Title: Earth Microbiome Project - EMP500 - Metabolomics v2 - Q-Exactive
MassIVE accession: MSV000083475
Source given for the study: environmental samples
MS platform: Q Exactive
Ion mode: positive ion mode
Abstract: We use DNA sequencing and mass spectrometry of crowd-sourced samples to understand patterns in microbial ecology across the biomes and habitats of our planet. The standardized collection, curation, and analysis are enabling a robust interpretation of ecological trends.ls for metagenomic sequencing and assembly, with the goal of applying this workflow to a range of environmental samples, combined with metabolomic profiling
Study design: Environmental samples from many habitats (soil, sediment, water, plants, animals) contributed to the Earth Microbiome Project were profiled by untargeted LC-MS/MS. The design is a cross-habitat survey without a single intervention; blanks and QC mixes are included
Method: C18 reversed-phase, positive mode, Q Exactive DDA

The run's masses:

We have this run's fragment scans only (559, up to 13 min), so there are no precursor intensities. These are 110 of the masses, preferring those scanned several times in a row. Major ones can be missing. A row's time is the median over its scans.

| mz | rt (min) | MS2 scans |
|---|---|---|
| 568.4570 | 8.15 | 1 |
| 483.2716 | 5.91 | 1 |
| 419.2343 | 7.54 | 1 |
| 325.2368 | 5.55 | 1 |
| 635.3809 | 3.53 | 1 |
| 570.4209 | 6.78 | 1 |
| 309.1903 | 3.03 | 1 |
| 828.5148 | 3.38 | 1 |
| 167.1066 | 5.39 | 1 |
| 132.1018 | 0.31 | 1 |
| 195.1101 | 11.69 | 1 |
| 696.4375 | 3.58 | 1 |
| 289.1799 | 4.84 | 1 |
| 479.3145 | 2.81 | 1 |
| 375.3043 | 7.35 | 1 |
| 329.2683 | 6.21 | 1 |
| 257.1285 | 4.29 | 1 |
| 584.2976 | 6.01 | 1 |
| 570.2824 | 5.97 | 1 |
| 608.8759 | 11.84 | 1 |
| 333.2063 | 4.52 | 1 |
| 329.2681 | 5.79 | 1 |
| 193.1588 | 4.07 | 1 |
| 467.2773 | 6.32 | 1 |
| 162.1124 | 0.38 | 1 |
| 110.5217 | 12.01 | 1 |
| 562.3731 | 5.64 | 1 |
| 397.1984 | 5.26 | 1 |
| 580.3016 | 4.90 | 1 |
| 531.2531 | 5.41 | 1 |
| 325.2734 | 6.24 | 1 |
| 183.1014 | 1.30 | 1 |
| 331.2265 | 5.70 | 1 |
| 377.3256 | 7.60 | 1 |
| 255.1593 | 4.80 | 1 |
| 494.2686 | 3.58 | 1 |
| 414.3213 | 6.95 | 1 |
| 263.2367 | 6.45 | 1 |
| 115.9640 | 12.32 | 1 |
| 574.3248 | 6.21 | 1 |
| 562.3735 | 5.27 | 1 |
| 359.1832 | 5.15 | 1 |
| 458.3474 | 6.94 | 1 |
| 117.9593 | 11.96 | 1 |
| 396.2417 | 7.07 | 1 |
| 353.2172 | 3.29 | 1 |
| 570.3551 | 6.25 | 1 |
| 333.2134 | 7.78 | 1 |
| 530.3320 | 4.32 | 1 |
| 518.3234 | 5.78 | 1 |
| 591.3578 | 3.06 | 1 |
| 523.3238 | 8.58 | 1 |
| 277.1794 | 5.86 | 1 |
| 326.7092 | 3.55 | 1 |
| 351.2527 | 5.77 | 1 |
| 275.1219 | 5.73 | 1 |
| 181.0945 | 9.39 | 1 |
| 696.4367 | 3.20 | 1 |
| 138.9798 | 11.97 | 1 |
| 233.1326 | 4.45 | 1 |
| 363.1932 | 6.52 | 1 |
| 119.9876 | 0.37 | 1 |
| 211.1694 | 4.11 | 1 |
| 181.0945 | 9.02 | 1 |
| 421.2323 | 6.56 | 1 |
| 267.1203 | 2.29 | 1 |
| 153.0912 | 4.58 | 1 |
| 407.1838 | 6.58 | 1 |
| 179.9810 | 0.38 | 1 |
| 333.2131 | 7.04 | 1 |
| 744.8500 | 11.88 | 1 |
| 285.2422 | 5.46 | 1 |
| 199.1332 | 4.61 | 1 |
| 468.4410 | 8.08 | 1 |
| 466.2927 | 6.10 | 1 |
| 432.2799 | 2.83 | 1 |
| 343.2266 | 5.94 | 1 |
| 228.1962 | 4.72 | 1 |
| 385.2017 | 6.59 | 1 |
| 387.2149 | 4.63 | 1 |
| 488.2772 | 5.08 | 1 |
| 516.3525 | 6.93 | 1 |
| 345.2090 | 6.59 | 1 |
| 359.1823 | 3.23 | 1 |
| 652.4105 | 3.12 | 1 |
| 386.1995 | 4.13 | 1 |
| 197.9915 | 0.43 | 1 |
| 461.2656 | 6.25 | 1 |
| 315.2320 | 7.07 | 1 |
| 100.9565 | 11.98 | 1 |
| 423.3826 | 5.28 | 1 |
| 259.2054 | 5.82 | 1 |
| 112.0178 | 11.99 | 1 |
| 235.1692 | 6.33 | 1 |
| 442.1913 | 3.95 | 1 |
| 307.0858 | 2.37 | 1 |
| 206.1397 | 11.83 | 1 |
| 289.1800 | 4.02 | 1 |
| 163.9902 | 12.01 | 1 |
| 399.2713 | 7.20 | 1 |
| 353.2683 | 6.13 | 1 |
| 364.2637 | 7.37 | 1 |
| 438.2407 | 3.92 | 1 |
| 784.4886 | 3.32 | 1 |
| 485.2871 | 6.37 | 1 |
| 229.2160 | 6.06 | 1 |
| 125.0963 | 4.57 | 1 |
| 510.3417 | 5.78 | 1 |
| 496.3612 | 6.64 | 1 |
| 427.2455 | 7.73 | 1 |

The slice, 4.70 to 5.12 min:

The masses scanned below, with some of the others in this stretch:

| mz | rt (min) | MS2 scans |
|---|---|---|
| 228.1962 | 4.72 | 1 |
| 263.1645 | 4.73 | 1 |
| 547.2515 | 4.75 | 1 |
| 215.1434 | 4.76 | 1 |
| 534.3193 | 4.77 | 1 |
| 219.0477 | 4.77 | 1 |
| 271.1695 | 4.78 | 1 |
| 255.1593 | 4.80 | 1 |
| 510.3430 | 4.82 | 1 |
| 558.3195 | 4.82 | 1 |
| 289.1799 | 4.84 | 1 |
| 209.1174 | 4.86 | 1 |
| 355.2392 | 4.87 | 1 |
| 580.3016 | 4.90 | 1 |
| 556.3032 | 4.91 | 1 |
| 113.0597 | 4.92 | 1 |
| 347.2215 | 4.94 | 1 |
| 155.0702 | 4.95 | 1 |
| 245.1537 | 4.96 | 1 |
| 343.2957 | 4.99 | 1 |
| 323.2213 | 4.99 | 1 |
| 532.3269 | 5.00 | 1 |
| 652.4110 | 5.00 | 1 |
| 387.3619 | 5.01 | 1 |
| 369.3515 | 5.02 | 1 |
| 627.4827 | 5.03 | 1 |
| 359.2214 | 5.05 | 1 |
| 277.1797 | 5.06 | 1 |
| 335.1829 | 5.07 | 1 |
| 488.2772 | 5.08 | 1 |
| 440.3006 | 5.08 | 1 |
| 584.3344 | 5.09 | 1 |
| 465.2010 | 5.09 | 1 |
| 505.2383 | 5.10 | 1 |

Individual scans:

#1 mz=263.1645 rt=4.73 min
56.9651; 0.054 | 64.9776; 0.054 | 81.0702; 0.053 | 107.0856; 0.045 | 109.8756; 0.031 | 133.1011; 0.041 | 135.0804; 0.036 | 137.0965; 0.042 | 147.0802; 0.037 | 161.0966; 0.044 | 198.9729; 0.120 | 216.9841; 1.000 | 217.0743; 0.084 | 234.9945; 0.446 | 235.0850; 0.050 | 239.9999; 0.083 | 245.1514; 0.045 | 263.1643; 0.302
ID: Composition C16H23O3+; not identified further. A better scan would help confirm this. Much of the strong signal is not assigned to this ion.

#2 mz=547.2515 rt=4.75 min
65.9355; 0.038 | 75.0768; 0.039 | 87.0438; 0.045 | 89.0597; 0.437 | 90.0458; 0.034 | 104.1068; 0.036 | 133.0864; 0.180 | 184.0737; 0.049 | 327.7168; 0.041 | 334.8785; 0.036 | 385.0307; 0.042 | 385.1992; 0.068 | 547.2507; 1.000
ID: Best ion formula, uncertain: C27H40NaO10+.
Peak formulas, by exact mass:
- m/z 87.0438 C4H7O2+
- m/z 89.0597 C4H9O2+
- m/z 133.0864 C6H13O3+
- m/z 385.1992 C21H30NaO5+
- m/z 547.2507 C27H40NaO10+ (precursor)
Structure candidates for C27H40O10 [M+Na]+, most likely first:
- CC12CCC(=O)C=C1CCC1C2C(O)CC2(C)C1CCC2(O)C(=O)COC1OC(CO)C(O)C(O)C1O: 11%
- other: 89%

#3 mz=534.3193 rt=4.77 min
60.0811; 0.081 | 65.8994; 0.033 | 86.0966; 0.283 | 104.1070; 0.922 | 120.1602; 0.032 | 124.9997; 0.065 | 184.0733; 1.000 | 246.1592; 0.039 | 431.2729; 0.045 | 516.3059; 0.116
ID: Probably PC 18:2, C26H48NO8P, as [M+H]+.
Peak formulas, by exact mass:
- m/z 60.0811 C3H10N+
- m/z 86.0966 C5H12N+
- m/z 104.1070 C5H14NO+
- m/z 124.9997 C2H6O4P+
- m/z 184.0733 C5H15NO4P+

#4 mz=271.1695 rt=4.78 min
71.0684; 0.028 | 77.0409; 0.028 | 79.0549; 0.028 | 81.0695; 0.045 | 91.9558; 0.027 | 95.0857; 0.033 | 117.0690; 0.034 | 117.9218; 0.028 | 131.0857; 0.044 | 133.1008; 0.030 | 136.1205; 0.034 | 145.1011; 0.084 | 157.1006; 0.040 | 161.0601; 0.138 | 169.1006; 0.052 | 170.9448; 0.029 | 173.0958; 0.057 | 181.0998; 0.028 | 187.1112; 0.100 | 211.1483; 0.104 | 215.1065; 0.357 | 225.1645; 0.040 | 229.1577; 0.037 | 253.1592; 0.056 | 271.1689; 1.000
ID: Composition C18H23O2+; not identified further.
Peak formulas, by exact mass:
- m/z 79.0549 C6H7+
- m/z 81.0695 C6H9+
- m/z 95.0857 C7H11+
- m/z 117.0690 C9H9+
- m/z 131.0857 C10H11+
- m/z 133.1008 C10H13+
- m/z 145.1011 C11H13+
- m/z 157.1006 C12H13+
- m/z 161.0601 C10H9O2+
- m/z 169.1006 C13H13+
- m/z 173.0958 C12H13O+
- m/z 187.1112 C13H15O+
- m/z 211.1483 C16H19+
- m/z 215.1065 C14H15O2+
- m/z 225.1645 C17H21+
- m/z 229.1577 C16H21O+
- m/z 253.1592 C18H21O+
- m/z 271.1689 C18H23O2+ (precursor)

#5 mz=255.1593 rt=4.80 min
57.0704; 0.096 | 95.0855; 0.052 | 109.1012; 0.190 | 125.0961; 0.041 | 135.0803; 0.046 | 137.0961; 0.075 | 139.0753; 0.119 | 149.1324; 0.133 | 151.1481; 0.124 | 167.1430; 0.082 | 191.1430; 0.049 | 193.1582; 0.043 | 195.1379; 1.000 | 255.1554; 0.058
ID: Composition C14H23O4+; not identified further.
Peak formulas, by exact mass:
- m/z 57.0704 C4H9+
- m/z 95.0855 C7H11+
- m/z 109.1012 C8H13+
- m/z 125.0961 C8H13O+
- m/z 135.0803 C9H11O+
- m/z 137.0961 C9H13O+
- m/z 139.0753 C8H11O2+
- m/z 149.1324 C11H17+
- m/z 151.1481 C11H19+
- m/z 167.1430 C11H19O+
- m/z 191.1430 C13H19O+
- m/z 193.1582 C13H21O+
- m/z 195.1379 C12H19O2+

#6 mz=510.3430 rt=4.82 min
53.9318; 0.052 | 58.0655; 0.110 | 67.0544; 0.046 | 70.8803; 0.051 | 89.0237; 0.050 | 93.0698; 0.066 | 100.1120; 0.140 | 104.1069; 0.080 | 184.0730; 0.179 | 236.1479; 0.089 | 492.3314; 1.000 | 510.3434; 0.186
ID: Formula only (level 4): C28H47NO7, [M+H]+.
Peak formulas, by exact mass:
- m/z 58.0655 C3H8N+
- m/z 67.0544 C5H7+
- m/z 89.0237 C3H5O3+
- m/z 93.0698 C7H9+
- m/z 100.1120 C6H14N+
- m/z 104.1069 C5H14NO+
- m/z 492.3314 C28H46NO6+
- m/z 510.3434 C28H48NO7+ (precursor)

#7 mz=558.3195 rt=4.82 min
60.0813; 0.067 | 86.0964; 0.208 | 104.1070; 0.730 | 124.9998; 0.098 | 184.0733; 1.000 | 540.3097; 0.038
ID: A weak lead: LPC 20:5;O, C28H48NO8P, [M+H]+.
Peak formulas, by exact mass:
- m/z 60.0813 C3H10N+
- m/z 86.0964 C5H12N+
- m/z 104.1070 C5H14NO+
- m/z 124.9998 C2H6O4P+
- m/z 184.0733 C5H15NO4P+

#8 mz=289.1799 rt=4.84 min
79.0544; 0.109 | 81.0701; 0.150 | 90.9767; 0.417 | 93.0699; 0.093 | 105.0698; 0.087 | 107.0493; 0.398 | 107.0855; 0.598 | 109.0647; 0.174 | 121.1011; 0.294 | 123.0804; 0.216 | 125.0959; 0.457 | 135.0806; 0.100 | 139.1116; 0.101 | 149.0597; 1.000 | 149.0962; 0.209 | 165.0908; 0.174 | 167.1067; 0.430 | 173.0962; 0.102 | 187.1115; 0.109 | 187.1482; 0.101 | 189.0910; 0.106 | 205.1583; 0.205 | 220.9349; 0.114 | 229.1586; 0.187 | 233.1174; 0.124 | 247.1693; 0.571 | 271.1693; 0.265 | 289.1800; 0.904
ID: Composition C18H25O3+; not identified further.
Peak formulas, by exact mass:
- m/z 79.0544 C6H7+
- m/z 81.0701 C6H9+
- m/z 93.0699 C7H9+
- m/z 105.0698 C8H9+
- m/z 107.0493 C7H7O+
- m/z 107.0855 C8H11+
- m/z 109.0647 C7H9O+
- m/z 121.1011 C9H13+
- m/z 123.0804 C8H11O+
- m/z 125.0959 C8H13O+
- m/z 135.0806 C9H11O+
- m/z 139.1116 C9H15O+
- m/z 149.0597 C9H9O2+
- m/z 149.0962 C10H13O+
- m/z 165.0908 C10H13O2+
- m/z 167.1067 C10H15O2+
- m/z 173.0962 C12H13O+
- m/z 187.1115 C13H15O+
- m/z 187.1482 C14H19+
- m/z 189.0910 C12H13O2+
- m/z 205.1583 C14H21O+
- m/z 229.1586 C16H21O+
- m/z 233.1174 C14H17O3+
- m/z 247.1693 C16H23O2+
- m/z 271.1693 C18H23O2+
- m/z 289.1800 C18H25O3+ (precursor)

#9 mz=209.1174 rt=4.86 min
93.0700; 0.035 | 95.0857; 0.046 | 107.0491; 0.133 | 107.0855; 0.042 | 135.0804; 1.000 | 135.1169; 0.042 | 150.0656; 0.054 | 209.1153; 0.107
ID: Composition C12H17O3+; not identified further.
Peak formulas, by exact mass:
- m/z 95.0857 C7H11+
- m/z 107.0491 C7H7O+
- m/z 107.0855 C8H11+
- m/z 135.0804 C9H11O+
- m/z 135.1169 C10H15+
- m/z 209.1153 C12H17O3+ (precursor)

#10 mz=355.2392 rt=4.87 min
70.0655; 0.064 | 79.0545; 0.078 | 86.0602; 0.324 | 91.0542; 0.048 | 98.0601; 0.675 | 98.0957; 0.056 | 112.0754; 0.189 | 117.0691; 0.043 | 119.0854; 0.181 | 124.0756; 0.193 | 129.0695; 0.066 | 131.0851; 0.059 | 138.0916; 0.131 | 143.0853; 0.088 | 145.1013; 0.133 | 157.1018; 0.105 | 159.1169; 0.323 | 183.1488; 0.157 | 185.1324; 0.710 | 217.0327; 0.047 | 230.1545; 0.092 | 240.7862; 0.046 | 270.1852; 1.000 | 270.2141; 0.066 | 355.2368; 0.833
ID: Best ion formula, uncertain: C22H31N2O2+.
Peak formulas, by exact mass:
- m/z 70.0655 C4H8N+
- m/z 79.0545 C6H7+
- m/z 86.0602 C4H8NO+
- m/z 91.0542 C7H7+
- m/z 98.0601 C5H8NO+
- m/z 98.0957 C6H12N+
- m/z 112.0754 C6H10NO+
- m/z 117.0691 C9H9+
- m/z 119.0854 C9H11+
- m/z 124.0756 C7H10NO+
- m/z 129.0695 C10H9+
- m/z 131.0851 C10H11+
- m/z 138.0916 C8H12NO+
- m/z 143.0853 C11H11+
- m/z 145.1013 C11H13+
- m/z 157.1018 C12H13+
- m/z 159.1169 C12H15+
- m/z 183.1488 C10H19N2O+
- m/z 185.1324 C14H17+
- m/z 230.1545 C15H20NO+
- m/z 270.1852 C18H24NO+
- m/z 355.2368 C22H31N2O2+ (precursor)

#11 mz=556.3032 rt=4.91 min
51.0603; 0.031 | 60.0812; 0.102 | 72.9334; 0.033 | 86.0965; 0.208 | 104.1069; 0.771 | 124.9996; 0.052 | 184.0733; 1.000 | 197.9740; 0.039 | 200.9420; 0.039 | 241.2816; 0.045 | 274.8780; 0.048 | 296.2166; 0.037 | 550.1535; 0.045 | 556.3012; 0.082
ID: Ion C28H47NO8P+, likely [M+H]+ of C28H46NO8P; structure open. Likely class: Glycerophospholipids.
Peak formulas, by exact mass:
- m/z 60.0812 C3H10N+
- m/z 86.0965 C5H12N+
- m/z 104.1069 C5H14NO+
- m/z 124.9996 C2H6O4P+
- m/z 184.0733 C5H15NO4P+
- m/z 556.3012 C28H47NO8P+ (precursor)

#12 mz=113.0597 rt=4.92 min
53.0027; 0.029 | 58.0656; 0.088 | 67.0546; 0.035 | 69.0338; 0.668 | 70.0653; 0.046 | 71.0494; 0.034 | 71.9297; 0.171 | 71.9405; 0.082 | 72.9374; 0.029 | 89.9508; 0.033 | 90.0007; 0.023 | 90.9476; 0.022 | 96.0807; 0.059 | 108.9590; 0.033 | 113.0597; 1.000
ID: Composition C6H9O2+; not identified further.
Peak formulas, by exact mass:
- m/z 53.0027 C3HO+
- m/z 67.0546 C5H7+
- m/z 69.0338 C4H5O+
- m/z 71.0494 C4H7O+
- m/z 113.0597 C6H9O2+ (precursor)
Structure candidates for C6H10O3 [M+H-H2O]+, most likely first:
- (Hydroxyethyl)methacrylate, C=C(C)C(=O)OCCO: 45%
- other: 55%

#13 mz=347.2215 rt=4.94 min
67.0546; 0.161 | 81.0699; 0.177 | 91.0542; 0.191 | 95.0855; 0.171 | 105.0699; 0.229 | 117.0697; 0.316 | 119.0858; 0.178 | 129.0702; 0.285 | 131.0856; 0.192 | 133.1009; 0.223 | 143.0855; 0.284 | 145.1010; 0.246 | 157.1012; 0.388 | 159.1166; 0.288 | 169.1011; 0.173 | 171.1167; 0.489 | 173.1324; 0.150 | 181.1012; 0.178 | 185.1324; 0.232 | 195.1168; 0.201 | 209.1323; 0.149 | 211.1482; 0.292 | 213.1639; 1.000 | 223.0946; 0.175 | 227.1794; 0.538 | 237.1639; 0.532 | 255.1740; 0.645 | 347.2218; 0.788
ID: Composition C21H31O4+; not identified further.
Peak formulas, by exact mass:
- m/z 67.0546 C5H7+
- m/z 81.0699 C6H9+
- m/z 91.0542 C7H7+
- m/z 95.0855 C7H11+
- m/z 105.0699 C8H9+
- m/z 117.0697 C9H9+
- m/z 119.0858 C9H11+
- m/z 129.0702 C10H9+
- m/z 131.0856 C10H11+
- m/z 133.1009 C10H13+
- m/z 143.0855 C11H11+
- m/z 145.1010 C11H13+
- m/z 157.1012 C12H13+
- m/z 159.1166 C12H15+
- m/z 169.1011 C13H13+
- m/z 171.1167 C13H15+
- m/z 173.1324 C13H17+
- m/z 181.1012 C14H13+
- m/z 185.1324 C14H17+
- m/z 211.1482 C16H19+
- m/z 213.1639 C16H21+
- m/z 227.1794 C17H23+
- m/z 237.1639 C18H21+
- m/z 255.1740 C18H23O+
- m/z 347.2218 C21H31O4+ (precursor)

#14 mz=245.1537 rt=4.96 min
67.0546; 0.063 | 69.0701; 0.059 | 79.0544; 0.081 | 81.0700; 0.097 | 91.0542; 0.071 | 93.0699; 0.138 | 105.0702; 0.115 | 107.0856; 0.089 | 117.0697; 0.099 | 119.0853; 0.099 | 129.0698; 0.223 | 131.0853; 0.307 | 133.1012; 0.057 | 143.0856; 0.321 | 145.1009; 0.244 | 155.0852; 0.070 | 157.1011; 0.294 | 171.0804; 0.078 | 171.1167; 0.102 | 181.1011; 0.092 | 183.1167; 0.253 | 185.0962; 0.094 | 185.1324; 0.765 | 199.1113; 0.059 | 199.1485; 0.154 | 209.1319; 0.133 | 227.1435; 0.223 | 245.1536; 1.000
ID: Composition C16H21O2+; not identified further.
Peak formulas, by exact mass:
- m/z 67.0546 C5H7+
- m/z 69.0701 C5H9+
- m/z 79.0544 C6H7+
- m/z 81.0700 C6H9+
- m/z 91.0542 C7H7+
- m/z 93.0699 C7H9+
- m/z 105.0702 C8H9+
- m/z 107.0856 C8H11+
- m/z 117.0697 C9H9+
- m/z 119.0853 C9H11+
- m/z 129.0698 C10H9+
- m/z 131.0853 C10H11+
- m/z 133.1012 C10H13+
- m/z 143.0856 C11H11+
- m/z 145.1009 C11H13+
- m/z 155.0852 C12H11+
- m/z 157.1011 C12H13+
- m/z 171.0804 C12H11O+
- m/z 171.1167 C13H15+
- m/z 181.1011 C14H13+
- m/z 183.1167 C14H15+
- m/z 185.0962 C13H13O+
- m/z 185.1324 C14H17+
- m/z 199.1113 C14H15O+
- m/z 199.1485 C15H19+
- m/z 209.1319 C16H17+
- m/z 227.1435 C16H19O+
- m/z 245.1536 C16H21O2+ (precursor)

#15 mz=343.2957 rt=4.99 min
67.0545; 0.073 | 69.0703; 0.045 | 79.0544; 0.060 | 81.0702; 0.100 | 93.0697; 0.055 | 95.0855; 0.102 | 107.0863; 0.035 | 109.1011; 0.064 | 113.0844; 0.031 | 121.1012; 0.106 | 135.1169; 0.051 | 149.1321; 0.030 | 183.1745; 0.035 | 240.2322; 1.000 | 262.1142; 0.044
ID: Composition C19H39N2O3+; not identified further. Likely class: Carboxylic acids and derivatives.
Peak formulas, by exact mass:
- m/z 67.0545 C5H7+
- m/z 69.0703 C5H9+
- m/z 79.0544 C6H7+
- m/z 81.0702 C6H9+
- m/z 93.0697 C7H9+
- m/z 95.0855 C7H11+
- m/z 109.1011 C8H13+
- m/z 121.1012 C9H13+
- m/z 135.1169 C10H15+
- m/z 240.2322 C15H30NO+

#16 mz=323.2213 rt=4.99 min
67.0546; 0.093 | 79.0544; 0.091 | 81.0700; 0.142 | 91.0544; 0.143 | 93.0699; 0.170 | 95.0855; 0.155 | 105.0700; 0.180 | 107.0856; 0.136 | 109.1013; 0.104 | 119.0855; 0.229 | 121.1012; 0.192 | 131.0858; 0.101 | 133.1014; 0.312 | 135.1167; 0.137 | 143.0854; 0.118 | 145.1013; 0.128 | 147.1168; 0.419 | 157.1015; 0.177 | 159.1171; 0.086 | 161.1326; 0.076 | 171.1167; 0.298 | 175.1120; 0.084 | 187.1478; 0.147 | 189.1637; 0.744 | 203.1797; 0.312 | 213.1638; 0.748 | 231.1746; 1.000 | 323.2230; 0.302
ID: Composition C19H31O4+; not identified further.
Peak formulas, by exact mass:
- m/z 67.0546 C5H7+
- m/z 79.0544 C6H7+
- m/z 81.0700 C6H9+
- m/z 91.0544 C7H7+
- m/z 93.0699 C7H9+
- m/z 95.0855 C7H11+
- m/z 105.0700 C8H9+
- m/z 107.0856 C8H11+
- m/z 109.1013 C8H13+
- m/z 119.0855 C9H11+
- m/z 121.1012 C9H13+
- m/z 131.0858 C10H11+
- m/z 133.1014 C10H13+
- m/z 135.1167 C10H15+
- m/z 143.0854 C11H11+
- m/z 145.1013 C11H13+
- m/z 147.1168 C11H15+
- m/z 157.1015 C12H13+
- m/z 159.1171 C12H15+
- m/z 161.1326 C12H17+
- m/z 171.1167 C13H15+
- m/z 175.1120 C12H15O+
- m/z 187.1478 C14H19+
- m/z 189.1637 C14H21+
- m/z 203.1797 C15H23+
- m/z 213.1638 C16H21+
- m/z 231.1746 C16H23O+
- m/z 323.2230 C19H31O4+ (precursor)

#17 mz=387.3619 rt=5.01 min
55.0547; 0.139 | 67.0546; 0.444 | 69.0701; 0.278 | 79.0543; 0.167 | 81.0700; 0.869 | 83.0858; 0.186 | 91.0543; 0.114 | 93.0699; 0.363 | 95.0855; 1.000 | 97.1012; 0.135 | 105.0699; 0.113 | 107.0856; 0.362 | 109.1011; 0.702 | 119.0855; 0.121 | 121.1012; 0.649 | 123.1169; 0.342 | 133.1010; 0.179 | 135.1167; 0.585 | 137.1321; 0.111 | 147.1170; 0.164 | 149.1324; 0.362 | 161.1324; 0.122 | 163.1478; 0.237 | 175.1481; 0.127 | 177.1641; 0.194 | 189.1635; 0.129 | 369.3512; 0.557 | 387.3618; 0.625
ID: Composition C27H47O+; not identified further. Likely class: Steroids and steroid derivatives.
Peak formulas, by exact mass:
- m/z 55.0547 C4H7+
- m/z 67.0546 C5H7+
- m/z 69.0701 C5H9+
- m/z 79.0543 C6H7+
- m/z 81.0700 C6H9+
- m/z 83.0858 C6H11+
- m/z 91.0543 C7H7+
- m/z 93.0699 C7H9+
- m/z 95.0855 C7H11+
- m/z 97.1012 C7H13+
- m/z 105.0699 C8H9+
- m/z 107.0856 C8H11+
- m/z 109.1011 C8H13+
- m/z 119.0855 C9H11+
- m/z 121.1012 C9H13+
- m/z 123.1169 C9H15+
- m/z 133.1010 C10H13+
- m/z 135.1167 C10H15+
- m/z 137.1321 C10H17+
- m/z 147.1170 C11H15+
- m/z 149.1324 C11H17+
- m/z 161.1324 C12H17+
- m/z 163.1478 C12H19+
- m/z 175.1481 C13H19+
- m/z 177.1641 C13H21+
- m/z 189.1635 C14H21+
- m/z 369.3512 C27H45+
- m/z 387.3618 C27H47O+ (precursor)

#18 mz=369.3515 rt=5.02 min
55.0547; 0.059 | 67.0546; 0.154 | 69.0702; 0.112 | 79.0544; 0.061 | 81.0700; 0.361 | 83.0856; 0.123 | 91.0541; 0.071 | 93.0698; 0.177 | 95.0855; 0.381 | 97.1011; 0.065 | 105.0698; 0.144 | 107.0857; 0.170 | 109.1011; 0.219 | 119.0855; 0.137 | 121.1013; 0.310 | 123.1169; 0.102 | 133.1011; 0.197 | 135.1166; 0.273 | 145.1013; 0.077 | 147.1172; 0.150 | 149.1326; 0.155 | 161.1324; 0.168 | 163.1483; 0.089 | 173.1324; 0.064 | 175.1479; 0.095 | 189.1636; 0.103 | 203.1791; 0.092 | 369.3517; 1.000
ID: Composition C27H45+; not identified further. Likely class: Steroids and steroid derivatives.
Peak formulas, by exact mass:
- m/z 55.0547 C4H7+
- m/z 67.0546 C5H7+
- m/z 69.0702 C5H9+
- m/z 79.0544 C6H7+
- m/z 81.0700 C6H9+
- m/z 83.0856 C6H11+
- m/z 91.0541 C7H7+
- m/z 93.0698 C7H9+
- m/z 95.0855 C7H11+
- m/z 97.1011 C7H13+
- m/z 105.0698 C8H9+
- m/z 107.0857 C8H11+
- m/z 109.1011 C8H13+
- m/z 119.0855 C9H11+
- m/z 121.1013 C9H13+
- m/z 123.1169 C9H15+
- m/z 133.1011 C10H13+
- m/z 135.1166 C10H15+
- m/z 145.1013 C11H13+
- m/z 147.1172 C11H15+
- m/z 149.1326 C11H17+
- m/z 161.1324 C12H17+
- m/z 163.1483 C12H19+
- m/z 173.1324 C13H17+
- m/z 175.1479 C13H19+
- m/z 189.1636 C14H21+
- m/z 203.1791 C15H23+
- m/z 369.3517 C27H45+ (precursor)

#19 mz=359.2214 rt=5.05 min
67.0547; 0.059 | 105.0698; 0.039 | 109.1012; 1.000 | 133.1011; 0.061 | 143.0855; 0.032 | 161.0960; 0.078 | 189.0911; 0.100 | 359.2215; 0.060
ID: Composition C22H31O4+; not identified further.
Peak formulas, by exact mass:
- m/z 67.0547 C5H7+
- m/z 109.1012 C8H13+
- m/z 133.1011 C10H13+
- m/z 161.0960 C11H13O+
- m/z 189.0911 C12H13O2+
- m/z 359.2215 C22H31O4+ (precursor)

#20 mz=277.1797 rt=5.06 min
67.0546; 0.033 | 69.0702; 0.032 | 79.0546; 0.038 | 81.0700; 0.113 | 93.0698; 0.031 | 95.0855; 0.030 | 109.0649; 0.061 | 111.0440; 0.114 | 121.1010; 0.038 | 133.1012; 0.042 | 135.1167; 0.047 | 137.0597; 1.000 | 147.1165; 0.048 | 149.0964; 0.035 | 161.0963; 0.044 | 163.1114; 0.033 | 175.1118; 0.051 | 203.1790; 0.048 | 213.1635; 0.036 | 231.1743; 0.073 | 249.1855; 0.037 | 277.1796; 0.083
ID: Composition C17H25O3+; not identified further.
Peak formulas, by exact mass:
- m/z 81.0700 C6H9+
- m/z 109.0649 C7H9O+
- m/z 111.0440 C6H7O2+
- m/z 133.1012 C10H13+
- m/z 135.1167 C10H15+
- m/z 137.0597 C8H9O2+
- m/z 147.1165 C11H15+
- m/z 161.0963 C11H13O+
- m/z 175.1118 C12H15O+
- m/z 203.1790 C15H23+
- m/z 231.1743 C16H23O+
- m/z 277.1796 C17H25O3+ (precursor)

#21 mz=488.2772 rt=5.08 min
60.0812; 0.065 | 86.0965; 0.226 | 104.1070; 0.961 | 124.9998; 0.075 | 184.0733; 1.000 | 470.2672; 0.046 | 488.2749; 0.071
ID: Lipid: LPC 16:4 (C24H42NO7P, [M+H]+).
Peak formulas, by exact mass:
- m/z 60.0812 C3H10N+
- m/z 86.0965 C5H12N+
- m/z 104.1070 C5H14NO+
- m/z 124.9998 C2H6O4P+
- m/z 184.0733 C5H15NO4P+
- m/z 470.2672 C24H41NO6P+
- m/z 488.2749 C24H43NO7P+ (precursor)

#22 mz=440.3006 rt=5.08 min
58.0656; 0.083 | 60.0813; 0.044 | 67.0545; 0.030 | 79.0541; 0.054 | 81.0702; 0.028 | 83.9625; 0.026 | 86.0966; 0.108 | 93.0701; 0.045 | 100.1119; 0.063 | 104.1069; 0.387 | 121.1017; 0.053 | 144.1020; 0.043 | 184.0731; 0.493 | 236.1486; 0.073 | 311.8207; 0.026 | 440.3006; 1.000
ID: Level 3: LDGTS 14:3 | C24H41NO6 | [M+H]+.
Peak formulas, by exact mass:
- m/z 58.0656 C3H8N+
- m/z 67.0545 C5H7+
- m/z 79.0541 C6H7+
- m/z 81.0702 C6H9+
- m/z 93.0701 C7H9+
- m/z 100.1119 C6H14N+
- m/z 121.1017 C9H13+
- m/z 144.1020 C7H14NO2+
- m/z 236.1486 C10H22NO5+
- m/z 440.3006 C24H42NO6+ (precursor)

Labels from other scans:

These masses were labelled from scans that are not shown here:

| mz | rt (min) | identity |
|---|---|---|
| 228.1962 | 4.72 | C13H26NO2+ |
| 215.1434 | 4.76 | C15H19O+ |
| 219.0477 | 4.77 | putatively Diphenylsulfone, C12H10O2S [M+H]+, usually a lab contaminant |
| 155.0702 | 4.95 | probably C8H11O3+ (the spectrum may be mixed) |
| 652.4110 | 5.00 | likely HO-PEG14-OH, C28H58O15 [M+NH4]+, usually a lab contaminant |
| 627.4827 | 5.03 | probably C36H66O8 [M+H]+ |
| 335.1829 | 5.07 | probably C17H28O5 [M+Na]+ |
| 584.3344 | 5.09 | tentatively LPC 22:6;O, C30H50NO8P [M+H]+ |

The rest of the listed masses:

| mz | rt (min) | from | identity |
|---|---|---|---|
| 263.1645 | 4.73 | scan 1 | probably C16H23O3+ (the spectrum may be mixed) |
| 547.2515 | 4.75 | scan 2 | tentatively C27H40NaO10+ |
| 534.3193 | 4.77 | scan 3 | likely PC 18:2, C26H48NO8P [M+H]+ |
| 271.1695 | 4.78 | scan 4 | C18H23O2+ |
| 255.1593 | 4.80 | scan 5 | C14H23O4+ |
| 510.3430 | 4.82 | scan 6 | probably C28H47NO7 [M+H]+ |
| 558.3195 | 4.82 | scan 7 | tentatively LPC 20:5;O, C28H48NO8P [M+H]+ |
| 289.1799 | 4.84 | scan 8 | C18H25O3+ |
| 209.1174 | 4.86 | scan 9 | C12H17O3+ |
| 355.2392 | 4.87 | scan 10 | tentatively C22H31N2O2+ |
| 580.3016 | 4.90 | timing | probably [M+Na]+ of the molecule that gives 558.3195 (tentatively LPC 20:5;O) |
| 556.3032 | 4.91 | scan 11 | probably C28H46NO8P [M+H]+ |
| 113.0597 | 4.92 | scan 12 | C6H9O2+ |
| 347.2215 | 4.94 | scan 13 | C21H31O4+ |
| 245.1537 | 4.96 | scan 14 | C16H21O2+ |
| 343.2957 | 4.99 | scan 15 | C19H39N2O3+ |
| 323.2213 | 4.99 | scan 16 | C19H31O4+ |
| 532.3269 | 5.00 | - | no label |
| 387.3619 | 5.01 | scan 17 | C27H47O+ |
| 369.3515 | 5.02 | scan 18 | C27H45+ |
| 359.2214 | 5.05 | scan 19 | C22H31O4+ |
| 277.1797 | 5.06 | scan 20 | C17H25O3+ |
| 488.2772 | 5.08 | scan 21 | LPC 16:4, C24H42NO7P [M+H]+ |
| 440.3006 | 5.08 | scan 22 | LDGTS 14:3, C24H41NO6 [M+H]+ |
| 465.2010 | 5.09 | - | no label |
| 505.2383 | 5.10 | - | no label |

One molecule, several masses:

- At 4.82 min, 2 masses probably come from one molecule, tentatively LPC 20:5;O (C28H48NO8P): 558.3195 [M+H]+ and 580.3016 [M+Na]+.